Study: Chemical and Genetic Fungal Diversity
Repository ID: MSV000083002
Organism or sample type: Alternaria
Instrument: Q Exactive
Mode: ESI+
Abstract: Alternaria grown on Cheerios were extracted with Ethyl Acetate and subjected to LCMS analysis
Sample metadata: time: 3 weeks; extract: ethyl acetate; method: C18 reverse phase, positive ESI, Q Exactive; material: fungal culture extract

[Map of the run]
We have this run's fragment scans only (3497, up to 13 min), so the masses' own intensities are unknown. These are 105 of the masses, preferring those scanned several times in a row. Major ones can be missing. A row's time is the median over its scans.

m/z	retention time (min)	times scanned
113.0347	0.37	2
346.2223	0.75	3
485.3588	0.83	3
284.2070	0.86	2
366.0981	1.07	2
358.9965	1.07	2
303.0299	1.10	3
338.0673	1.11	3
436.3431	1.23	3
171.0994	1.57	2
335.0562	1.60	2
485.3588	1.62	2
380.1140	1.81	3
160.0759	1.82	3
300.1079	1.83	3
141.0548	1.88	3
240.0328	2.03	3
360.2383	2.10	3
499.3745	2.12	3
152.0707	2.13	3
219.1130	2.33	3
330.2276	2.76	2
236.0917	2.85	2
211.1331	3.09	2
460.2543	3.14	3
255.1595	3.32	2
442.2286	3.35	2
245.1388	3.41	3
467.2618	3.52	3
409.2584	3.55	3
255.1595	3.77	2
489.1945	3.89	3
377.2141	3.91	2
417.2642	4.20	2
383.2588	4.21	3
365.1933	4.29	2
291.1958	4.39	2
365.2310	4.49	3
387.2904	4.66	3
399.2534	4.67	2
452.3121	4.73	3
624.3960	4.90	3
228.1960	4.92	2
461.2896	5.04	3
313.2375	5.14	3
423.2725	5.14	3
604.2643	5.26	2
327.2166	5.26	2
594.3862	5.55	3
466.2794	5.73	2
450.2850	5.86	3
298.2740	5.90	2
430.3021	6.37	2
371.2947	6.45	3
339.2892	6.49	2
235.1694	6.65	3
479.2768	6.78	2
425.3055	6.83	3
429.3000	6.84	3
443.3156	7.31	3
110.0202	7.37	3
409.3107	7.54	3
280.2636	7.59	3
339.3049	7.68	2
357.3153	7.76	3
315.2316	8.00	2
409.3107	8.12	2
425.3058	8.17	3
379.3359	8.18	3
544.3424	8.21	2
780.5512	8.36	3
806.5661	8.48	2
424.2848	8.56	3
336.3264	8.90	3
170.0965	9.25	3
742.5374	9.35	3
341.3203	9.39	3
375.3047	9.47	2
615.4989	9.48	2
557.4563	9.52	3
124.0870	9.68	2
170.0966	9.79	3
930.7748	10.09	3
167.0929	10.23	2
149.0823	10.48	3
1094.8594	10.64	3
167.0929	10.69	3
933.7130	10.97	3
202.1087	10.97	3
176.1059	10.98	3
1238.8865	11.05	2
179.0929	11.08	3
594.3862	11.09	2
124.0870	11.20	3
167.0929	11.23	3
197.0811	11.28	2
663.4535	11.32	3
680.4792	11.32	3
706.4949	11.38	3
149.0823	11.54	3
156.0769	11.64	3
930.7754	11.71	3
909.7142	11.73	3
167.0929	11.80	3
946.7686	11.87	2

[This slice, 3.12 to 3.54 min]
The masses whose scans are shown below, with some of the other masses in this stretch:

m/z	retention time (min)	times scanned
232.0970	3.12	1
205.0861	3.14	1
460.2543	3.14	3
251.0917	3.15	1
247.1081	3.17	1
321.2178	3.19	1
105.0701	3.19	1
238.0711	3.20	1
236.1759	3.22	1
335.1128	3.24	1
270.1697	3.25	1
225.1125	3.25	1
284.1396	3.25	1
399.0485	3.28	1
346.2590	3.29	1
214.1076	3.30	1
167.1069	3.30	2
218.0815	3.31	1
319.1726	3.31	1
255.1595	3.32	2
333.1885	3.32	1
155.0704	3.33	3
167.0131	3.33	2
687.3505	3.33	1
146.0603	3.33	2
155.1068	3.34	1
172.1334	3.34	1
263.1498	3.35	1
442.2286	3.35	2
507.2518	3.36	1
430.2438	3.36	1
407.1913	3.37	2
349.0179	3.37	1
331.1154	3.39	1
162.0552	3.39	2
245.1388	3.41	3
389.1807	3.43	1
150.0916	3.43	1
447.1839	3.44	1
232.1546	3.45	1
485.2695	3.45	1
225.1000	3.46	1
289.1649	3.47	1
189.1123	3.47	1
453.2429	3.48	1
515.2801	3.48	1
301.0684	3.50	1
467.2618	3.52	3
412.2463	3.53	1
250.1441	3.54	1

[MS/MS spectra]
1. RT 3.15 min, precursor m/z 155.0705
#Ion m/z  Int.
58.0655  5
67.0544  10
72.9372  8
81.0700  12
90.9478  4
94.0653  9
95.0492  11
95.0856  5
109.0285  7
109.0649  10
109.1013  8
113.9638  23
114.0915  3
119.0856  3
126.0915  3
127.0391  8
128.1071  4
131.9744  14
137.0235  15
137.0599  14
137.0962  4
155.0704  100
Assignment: Ion formula probably C8H11O3+.

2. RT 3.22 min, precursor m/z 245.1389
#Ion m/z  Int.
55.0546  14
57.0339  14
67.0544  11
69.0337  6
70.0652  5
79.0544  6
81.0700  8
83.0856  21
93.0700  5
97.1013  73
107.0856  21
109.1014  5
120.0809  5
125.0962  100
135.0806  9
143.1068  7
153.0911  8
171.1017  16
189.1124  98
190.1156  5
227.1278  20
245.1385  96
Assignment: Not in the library, but it fragments like Diethyl 2-methyl-3-oxosuccinate (CCOC(=O)C(=O)C(C)C(=O)OCC) offset by +42.0470 = +C3H6. Ion C12H21O5+, neutral C12H20O5. The scaffold is a hypothesis.
Fragment ions: 245.1385 = precursor | 189.1124 = C9H17O4+ loss of C3H4O | 171.1017 = C9H15O3+ loss of C3H6O2 | 153.0911 = C9H13O2+ loss of C3H8O3 | 135.0806 = C9H11O+ | 125.0962 = C8H13O+ | 109.1014 = C8H13+ | 107.0856 = C8H11+ | 97.1013 = C7H13+ | 93.0700 = C7H9+ | 83.0856 = C6H11+ | 81.0700 = C6H9+ | 79.0544 = C6H7+ | 69.0337 = C4H5O+ | 67.0544 = C5H7+ | 57.0339 = C3H5O+ | 55.0546 = C4H7+

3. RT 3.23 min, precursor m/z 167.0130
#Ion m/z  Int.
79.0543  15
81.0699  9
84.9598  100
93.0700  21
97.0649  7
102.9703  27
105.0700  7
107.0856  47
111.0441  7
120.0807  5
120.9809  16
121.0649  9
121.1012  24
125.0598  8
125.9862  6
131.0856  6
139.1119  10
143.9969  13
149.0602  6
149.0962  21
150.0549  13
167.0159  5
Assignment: Likely inorganic or metal-containing ion. A better scan would help confirm this.

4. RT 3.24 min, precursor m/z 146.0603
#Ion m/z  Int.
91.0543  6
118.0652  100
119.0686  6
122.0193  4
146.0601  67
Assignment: Ion formula C9H8NO+; adduct and structure open.
Fragment ions: 146.0601 = precursor | 118.0652 = C8H8N+ loss of CO | 91.0543 = C7H7+ loss of C2HNO

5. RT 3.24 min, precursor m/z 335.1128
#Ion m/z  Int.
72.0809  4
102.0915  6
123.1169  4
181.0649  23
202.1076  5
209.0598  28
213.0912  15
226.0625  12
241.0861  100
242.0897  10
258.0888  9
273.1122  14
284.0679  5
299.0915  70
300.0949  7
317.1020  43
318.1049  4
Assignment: Ion formula C17H19O7+; adduct and structure open.
Fragment ions: 317.1020 = C17H17O6+ loss of H2O | 299.0915 = C17H15O5+ loss of 2 H2O | 273.1122 = C16H17O4+ loss of CH2O3 | 241.0861 = C15H13O3+ loss of C2H6O4 | 226.0625 = C14H10O3+• | 213.0912 = C14H13O2+ | 209.0598 = C14H9O2+ | 181.0649 = C13H9O+

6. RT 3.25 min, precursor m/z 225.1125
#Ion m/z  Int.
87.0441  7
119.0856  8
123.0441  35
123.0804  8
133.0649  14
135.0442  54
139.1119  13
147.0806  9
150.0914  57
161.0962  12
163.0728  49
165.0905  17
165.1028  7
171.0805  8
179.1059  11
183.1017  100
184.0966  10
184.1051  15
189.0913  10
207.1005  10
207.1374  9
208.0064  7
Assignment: Likely formula C12H16O4 ([M+H]+, ion C12H17O4+).
Fragment ions: 189.0913 = C12H13O2+ loss of 2 H2O | 183.1017 = C10H15O3+ loss of C2H2O | 179.1059 = C11H15O2+ loss of CH2O2 | 171.0805 = C12H11O+ loss of 3 H2O | 165.0905 = C10H13O2+ loss of C2H4O2 | 161.0962 = C11H13O+ loss of CH2O2 + H2O | 147.0806 = C10H11O+ loss of C2H6O3 | 139.1119 = C9H15O+ loss of C3H2O3 | 135.0442 = C8H7O2+ loss of C4H10O2 | 133.0649 = C9H9O+ loss of C3H8O3 | 123.0804 = C8H11O+ | 123.0441 = C7H7O2+ | 119.0856 = C9H11+ | 87.0441 = C4H7O2+

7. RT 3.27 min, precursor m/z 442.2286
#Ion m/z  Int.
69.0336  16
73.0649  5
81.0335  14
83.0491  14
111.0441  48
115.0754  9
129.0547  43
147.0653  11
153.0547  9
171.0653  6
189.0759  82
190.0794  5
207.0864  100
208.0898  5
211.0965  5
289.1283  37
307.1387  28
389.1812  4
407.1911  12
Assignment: Likely formula C18H32O11 ([M+NH4]+, ion C18H36NO11+).
Fragment ions: 407.1911 = C18H31O10+ loss of H2O + NH3 | 389.1812 = C18H29O9+ loss of 2 H2O + NH3 | 307.1387 = C13H23O8+ | 211.0965 = C11H15O4+ | 207.0864 = C8H15O6+ | 189.0759 = C8H13O5+ | 171.0653 = C8H11O4+ | 153.0547 = C8H9O3+ | 147.0653 = C6H11O4+ | 129.0547 = C6H9O3+ | 115.0754 = C6H11O2+ | 111.0441 = C6H7O2+ | 83.0491 = C5H7O+ | 81.0335 = C5H5O+ | 73.0649 = C4H9O+ | 69.0336 = C4H5O+

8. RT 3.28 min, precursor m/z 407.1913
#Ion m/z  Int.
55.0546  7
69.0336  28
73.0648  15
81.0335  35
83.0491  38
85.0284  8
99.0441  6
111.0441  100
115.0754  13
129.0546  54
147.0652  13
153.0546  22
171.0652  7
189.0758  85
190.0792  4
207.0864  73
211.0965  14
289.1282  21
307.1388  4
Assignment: Elutes with scan 7, and together they fit one molecule, C18H32O11, as [M+NH4]+ there and [M+H-H2O]+ here. So this ion is probably C18H31O10+.
Fragment ions: 307.1388 = C13H23O8+ | 289.1282 = C13H21O7+ | 211.0965 = C11H15O4+ | 207.0864 = C8H15O6+ | 189.0758 = C8H13O5+ | 171.0652 = C8H11O4+ | 153.0546 = C8H9O3+ | 147.0652 = C6H11O4+ | 129.0546 = C6H9O3+ | 115.0754 = C6H11O2+ | 111.0441 = C6H7O2+ | 99.0441 = C5H7O2+ | 85.0284 = C4H5O2+ | 83.0491 = C5H7O+ | 81.0335 = C5H5O+ | 73.0648 = C4H9O+ | 69.0336 = C4H5O+ | 55.0546 = C4H7+

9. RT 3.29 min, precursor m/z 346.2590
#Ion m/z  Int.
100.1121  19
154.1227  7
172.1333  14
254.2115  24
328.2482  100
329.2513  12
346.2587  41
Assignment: Likely formula C18H35NO5 ([M+H]+, ion C18H36NO5+).
Fragment ions: 346.2587 = precursor | 328.2482 = C18H34NO4+ loss of H2O | 254.2115 = C15H28NO2+ loss of C3H8O3 | 172.1333 = C9H18NO2+ | 154.1227 = C9H16NO+ | 100.1121 = C6H14N+

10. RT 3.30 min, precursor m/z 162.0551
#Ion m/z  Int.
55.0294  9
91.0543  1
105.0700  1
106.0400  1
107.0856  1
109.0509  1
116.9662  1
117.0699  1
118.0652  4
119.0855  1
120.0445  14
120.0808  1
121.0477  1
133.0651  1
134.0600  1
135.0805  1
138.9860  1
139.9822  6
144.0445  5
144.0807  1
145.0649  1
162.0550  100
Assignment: Ion formula probably C9H8NO2+.
Fragment ions: 162.0550 = precursor | 144.0445 = C9H6NO+ loss of H2O | 134.0600 = C8H8NO+ loss of CO | 120.0445 = C7H6NO+ loss of C2H2O | 118.0652 = C8H8N+ loss of CO2 | 91.0543 = C7H7+ loss of C2HNO2
Candidates, with the chance of each: 4-Acetamidobenzoic acid, CC(=O)Nc1ccc(C(=O)O)cc1 as [M+H-H2O]+ 8% | 2,4-Quinolinediol, Oc1cc(O)c2ccccc2n1 as [M+H]+ 4% | none of these 88%

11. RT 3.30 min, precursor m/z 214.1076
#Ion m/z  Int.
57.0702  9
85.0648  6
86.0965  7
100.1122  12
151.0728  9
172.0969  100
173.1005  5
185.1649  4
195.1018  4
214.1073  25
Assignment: Ion formula C10H16NO4+; adduct and structure open.
Fragment ions: 214.1073 = precursor | 172.0969 = C8H14NO3+ loss of C2H2O | 100.1122 = C6H14N+ | 86.0965 = C5H12N+ | 85.0648 = C5H9O+ | 57.0702 = C4H9+

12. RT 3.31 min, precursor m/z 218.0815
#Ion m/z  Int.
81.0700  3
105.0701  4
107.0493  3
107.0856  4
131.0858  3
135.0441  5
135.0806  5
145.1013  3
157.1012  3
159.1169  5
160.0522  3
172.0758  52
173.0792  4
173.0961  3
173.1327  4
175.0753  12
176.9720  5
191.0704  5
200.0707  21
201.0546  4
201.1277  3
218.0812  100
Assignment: Likely formula C12H11NO3 ([M+H]+, ion C12H12NO3+).
Fragment ions: 218.0812 = precursor | 201.0546 = C12H9O3+ loss of NH3 | 200.0707 = C12H10NO2+ loss of H2O | 191.0704 = C11H11O3+ loss of HCN | 175.0753 = C11H11O2+ loss of HNCO | 172.0758 = C11H10NO+ loss of CH2O2 | 135.0806 = C9H11O+ loss of C3HNO2 | 135.0441 = C8H7O2+ loss of C4H5NO | 131.0858 = C10H11+ loss of C2HNO3 | 107.0493 = C7H7O+ | 105.0701 = C8H9+ | 81.0700 = C6H9+

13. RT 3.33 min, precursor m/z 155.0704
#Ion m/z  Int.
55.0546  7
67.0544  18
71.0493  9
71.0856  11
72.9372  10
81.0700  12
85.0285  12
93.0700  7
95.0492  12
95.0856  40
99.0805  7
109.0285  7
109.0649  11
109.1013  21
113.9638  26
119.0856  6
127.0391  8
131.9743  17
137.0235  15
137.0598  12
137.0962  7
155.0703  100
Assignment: Ion formula C8H11O3+; adduct and structure open. Possibly formed in the source.
Fragment ions: 155.0703 = precursor | 137.0598 = C8H9O2+ loss of H2O | 127.0391 = C6H7O3+ loss of C2H4 | 109.0649 = C7H9O+ loss of CH2O2 | 109.0285 = C6H5O2+ loss of C2H6O | 99.0805 = C6H11O+ loss of C2O2 | 95.0492 = C6H7O+ loss of C2H4O2 | 93.0700 = C7H9+ loss of CH2O3 | 85.0285 = C4H5O2+ loss of C4H6O | 81.0700 = C6H9+ loss of C2H2O3 | 71.0856 = C5H11+ loss of C3O3 | 71.0493 = C4H7O+ loss of C4H4O2 | 67.0544 = C5H7+ loss of C3H4O3 | 55.0546 = C4H7+

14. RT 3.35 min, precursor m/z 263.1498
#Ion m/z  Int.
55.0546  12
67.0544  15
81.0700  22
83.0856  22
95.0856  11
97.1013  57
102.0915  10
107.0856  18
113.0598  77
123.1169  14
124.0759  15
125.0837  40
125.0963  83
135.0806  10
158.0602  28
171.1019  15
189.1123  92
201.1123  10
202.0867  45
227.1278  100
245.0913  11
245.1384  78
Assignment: Likely the lipid MG 9:1;O2 (C12H22O6, [M+H]+).
Fragment ions: 245.1384 = C12H21O5+ loss of H2O | 227.1278 = C12H19O4+ loss of 2 H2O | 201.1123 = C10H17O4+ loss of C2H6O2 | 189.1123 = C9H17O4+ loss of C3H6O2 | 171.1019 = C9H15O3+ loss of C3H8O3 | 135.0806 = C9H11O+ | 125.0963 = C8H13O+ | 113.0598 = C6H9O2+ | 107.0856 = C8H11+ | 97.1013 = C7H13+ | 95.0856 = C7H11+ | 83.0856 = C6H11+ | 81.0700 = C6H9+ | 67.0544 = C5H7+ | 55.0546 = C4H7+

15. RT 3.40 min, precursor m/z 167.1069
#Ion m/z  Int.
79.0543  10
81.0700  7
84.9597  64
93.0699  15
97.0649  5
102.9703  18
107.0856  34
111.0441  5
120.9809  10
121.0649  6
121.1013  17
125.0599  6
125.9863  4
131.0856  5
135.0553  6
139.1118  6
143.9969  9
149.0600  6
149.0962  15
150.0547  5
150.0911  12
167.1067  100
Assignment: Likely formula C10H14O2 ([M+H]+, ion C10H15O2+).

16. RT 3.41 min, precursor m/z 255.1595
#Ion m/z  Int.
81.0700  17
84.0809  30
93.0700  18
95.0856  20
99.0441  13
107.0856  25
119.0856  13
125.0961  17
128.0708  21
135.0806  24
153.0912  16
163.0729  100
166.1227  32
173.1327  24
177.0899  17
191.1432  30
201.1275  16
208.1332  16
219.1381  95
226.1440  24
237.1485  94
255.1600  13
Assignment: Neutral losses: H2O to 237.1485, 2 H2O to 219.1381, 3 H2O to 201.1275, CH2O2 + H2O to 191.1432. Fragments with one fitting formula: 153.0912 C9H13O2+, 135.0806 C9H11O+, 125.0961 C8H13O+, 119.0856 C9H11+, 107.0856 C8H11+, 99.0441 C5H7O2+, 95.0856 C7H11+, 93.0700 C7H9+, 84.0809 C5H10N+, 81.0700 C6H9+.

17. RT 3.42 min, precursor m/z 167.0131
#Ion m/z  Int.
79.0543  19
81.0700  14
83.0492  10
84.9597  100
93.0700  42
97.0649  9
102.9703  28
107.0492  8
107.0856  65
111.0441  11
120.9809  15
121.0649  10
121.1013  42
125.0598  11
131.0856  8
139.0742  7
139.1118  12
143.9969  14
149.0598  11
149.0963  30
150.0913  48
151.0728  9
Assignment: Likely inorganic or metal-containing ion. A better scan would help confirm this.

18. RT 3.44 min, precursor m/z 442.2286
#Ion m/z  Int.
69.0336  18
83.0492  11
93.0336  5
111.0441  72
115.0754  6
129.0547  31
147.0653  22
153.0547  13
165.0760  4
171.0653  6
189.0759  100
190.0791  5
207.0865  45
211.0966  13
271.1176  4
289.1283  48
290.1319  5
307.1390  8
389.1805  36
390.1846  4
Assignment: Likely formula C18H32O11 ([M+NH4]+, ion C18H36NO11+).
Fragment ions: 389.1805 = C18H29O9+ loss of 2 H2O + NH3 | 307.1390 = C13H23O8+ | 211.0966 = C11H15O4+ | 207.0865 = C8H15O6+ | 189.0759 = C8H13O5+ | 171.0653 = C8H11O4+ | 165.0760 = C6H13O5+ | 153.0547 = C8H9O3+ | 147.0653 = C6H11O4+ | 129.0547 = C6H9O3+ | 115.0754 = C6H11O2+ | 111.0441 = C6H7O2+ | 93.0336 = C6H5O+ | 83.0492 = C5H7O+ | 69.0336 = C4H5O+

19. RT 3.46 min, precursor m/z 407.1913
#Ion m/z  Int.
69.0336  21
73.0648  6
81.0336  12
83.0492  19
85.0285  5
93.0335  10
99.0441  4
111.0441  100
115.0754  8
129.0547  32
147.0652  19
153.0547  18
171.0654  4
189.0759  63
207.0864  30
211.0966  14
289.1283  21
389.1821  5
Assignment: Elutes with scan 7, and the two masses fit one molecule, C18H32O11, as [M+NH4]+ there and [M+H-H2O]+ here. So this ion is probably C18H31O10+.
Fragment ions: 389.1821 = C18H29O9+ loss of H2O | 289.1283 = C13H21O7+ | 211.0966 = C11H15O4+ | 207.0864 = C8H15O6+ | 189.0759 = C8H13O5+ | 171.0654 = C8H11O4+ | 153.0547 = C8H9O3+ | 147.0652 = C6H11O4+ | 129.0547 = C6H9O3+ | 115.0754 = C6H11O2+ | 111.0441 = C6H7O2+ | 99.0441 = C5H7O2+ | 93.0335 = C6H5O+ | 85.0285 = C4H5O2+ | 83.0492 = C5H7O+ | 81.0336 = C5H5O+ | 73.0648 = C4H9O+ | 69.0336 = C4H5O+

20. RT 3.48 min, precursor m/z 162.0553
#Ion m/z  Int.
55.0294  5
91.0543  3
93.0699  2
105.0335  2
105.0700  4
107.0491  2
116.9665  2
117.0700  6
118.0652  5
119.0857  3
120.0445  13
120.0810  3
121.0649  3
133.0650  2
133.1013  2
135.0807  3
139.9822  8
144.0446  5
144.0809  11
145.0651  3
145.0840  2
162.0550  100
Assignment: Likely formula C9H7NO2 ([M+H]+, ion C9H8NO2+).

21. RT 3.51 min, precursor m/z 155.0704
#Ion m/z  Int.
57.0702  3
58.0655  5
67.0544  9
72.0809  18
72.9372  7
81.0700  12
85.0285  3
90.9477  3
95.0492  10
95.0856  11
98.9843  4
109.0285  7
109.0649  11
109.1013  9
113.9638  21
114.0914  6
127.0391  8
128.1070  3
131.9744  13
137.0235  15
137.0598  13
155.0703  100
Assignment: Likely formula C8H10O3 ([M+H]+, ion C8H11O3+).
Fragment ions: 155.0703 = precursor | 137.0598 = C8H9O2+ loss of H2O | 127.0391 = C6H7O3+ loss of C2H4 | 109.0649 = C7H9O+ loss of CH2O2 | 109.0285 = C6H5O2+ loss of C2H6O | 95.0492 = C6H7O+ loss of C2H4O2 | 85.0285 = C4H5O2+ loss of C4H6O | 81.0700 = C6H9+ loss of C2H2O3 | 67.0544 = C5H7+ loss of C3H4O3 | 57.0702 = C4H9+ loss of C4H2O3

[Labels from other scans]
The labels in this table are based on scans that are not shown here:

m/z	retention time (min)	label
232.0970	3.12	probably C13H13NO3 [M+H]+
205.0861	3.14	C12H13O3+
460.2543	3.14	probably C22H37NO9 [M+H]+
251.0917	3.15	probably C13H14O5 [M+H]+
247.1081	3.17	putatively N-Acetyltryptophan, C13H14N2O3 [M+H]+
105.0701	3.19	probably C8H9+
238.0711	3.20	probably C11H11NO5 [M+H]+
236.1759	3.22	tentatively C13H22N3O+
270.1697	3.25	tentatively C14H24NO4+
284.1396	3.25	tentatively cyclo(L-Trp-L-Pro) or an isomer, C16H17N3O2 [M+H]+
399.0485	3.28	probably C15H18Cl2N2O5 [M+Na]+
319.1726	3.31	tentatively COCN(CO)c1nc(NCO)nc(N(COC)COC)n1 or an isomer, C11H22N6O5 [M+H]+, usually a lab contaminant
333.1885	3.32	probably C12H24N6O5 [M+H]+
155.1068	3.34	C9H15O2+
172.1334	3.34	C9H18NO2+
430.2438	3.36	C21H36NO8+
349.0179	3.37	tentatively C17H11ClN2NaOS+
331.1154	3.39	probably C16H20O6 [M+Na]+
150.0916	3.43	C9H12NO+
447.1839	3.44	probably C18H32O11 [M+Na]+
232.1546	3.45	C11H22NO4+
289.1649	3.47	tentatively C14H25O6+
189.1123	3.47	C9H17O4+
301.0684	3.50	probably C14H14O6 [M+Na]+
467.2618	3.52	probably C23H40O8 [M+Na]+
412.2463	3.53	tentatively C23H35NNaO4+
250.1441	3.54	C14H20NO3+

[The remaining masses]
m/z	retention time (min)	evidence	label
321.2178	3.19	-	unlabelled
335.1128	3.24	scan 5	C17H19O7+
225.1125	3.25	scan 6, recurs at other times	probably C12H16O4 [M+H]+ (perhaps background, or a peak's tail)
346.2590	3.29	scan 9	probably C18H35NO5 [M+H]+
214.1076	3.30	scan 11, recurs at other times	C10H16NO4+ (perhaps background, or a peak's tail)
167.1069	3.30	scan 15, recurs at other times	probably C10H14O2 [M+H]+ (perhaps background, or a peak's tail)
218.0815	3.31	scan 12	probably C12H11NO3 [M+H]+
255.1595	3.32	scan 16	unlabelled
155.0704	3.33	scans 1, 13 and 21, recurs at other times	probably C8H10O3 [M+H]+ (perhaps background, or a peak's tail)
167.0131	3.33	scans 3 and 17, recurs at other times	probably an inorganic or metal-containing ion (perhaps background, or a peak's tail)
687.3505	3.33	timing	probably [2M+Na]+ of the molecule that gives 333.1885 (C12H24N6O5)
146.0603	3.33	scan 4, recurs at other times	C9H8NO+ (perhaps background, or a peak's tail)
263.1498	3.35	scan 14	likely MG 9:1;O2, C12H22O6 [M+H]+
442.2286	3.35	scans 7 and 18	probably C18H32O11 [M+NH4]+
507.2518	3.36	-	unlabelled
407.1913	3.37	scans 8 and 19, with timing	probably [M+H-H2O]+ of the molecule that gives 442.2286 (C18H32O11)
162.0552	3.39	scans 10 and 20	probably C9H7NO2 [M+H]+
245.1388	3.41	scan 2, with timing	probably [M+H-H2O]+ of the molecule that gives 263.1498 (likely MG 9:1;O2)
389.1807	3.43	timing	probably [M+H-2H2O]+ of the molecule that gives 442.2286 (C18H32O11)
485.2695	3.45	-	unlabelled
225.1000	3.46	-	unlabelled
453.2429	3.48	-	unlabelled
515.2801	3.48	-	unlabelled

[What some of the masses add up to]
- At 3.32 min, 2 masses probably come from one molecule, C12H24N6O5: 333.1885 [M+H]+ and 687.3505 [2M+Na]+.
- At 3.35 min, 2 masses probably come from one molecule, likely MG 9:1;O2 (C12H22O6): 263.1498 [M+H]+ and 245.1388 [M+H-H2O]+.
- At 3.35 min, 3 masses probably come from one molecule, C18H32O11: 442.2286 [M+NH4]+, 407.1913 [M+H-H2O]+ and 389.1807 [M+H-2H2O]+.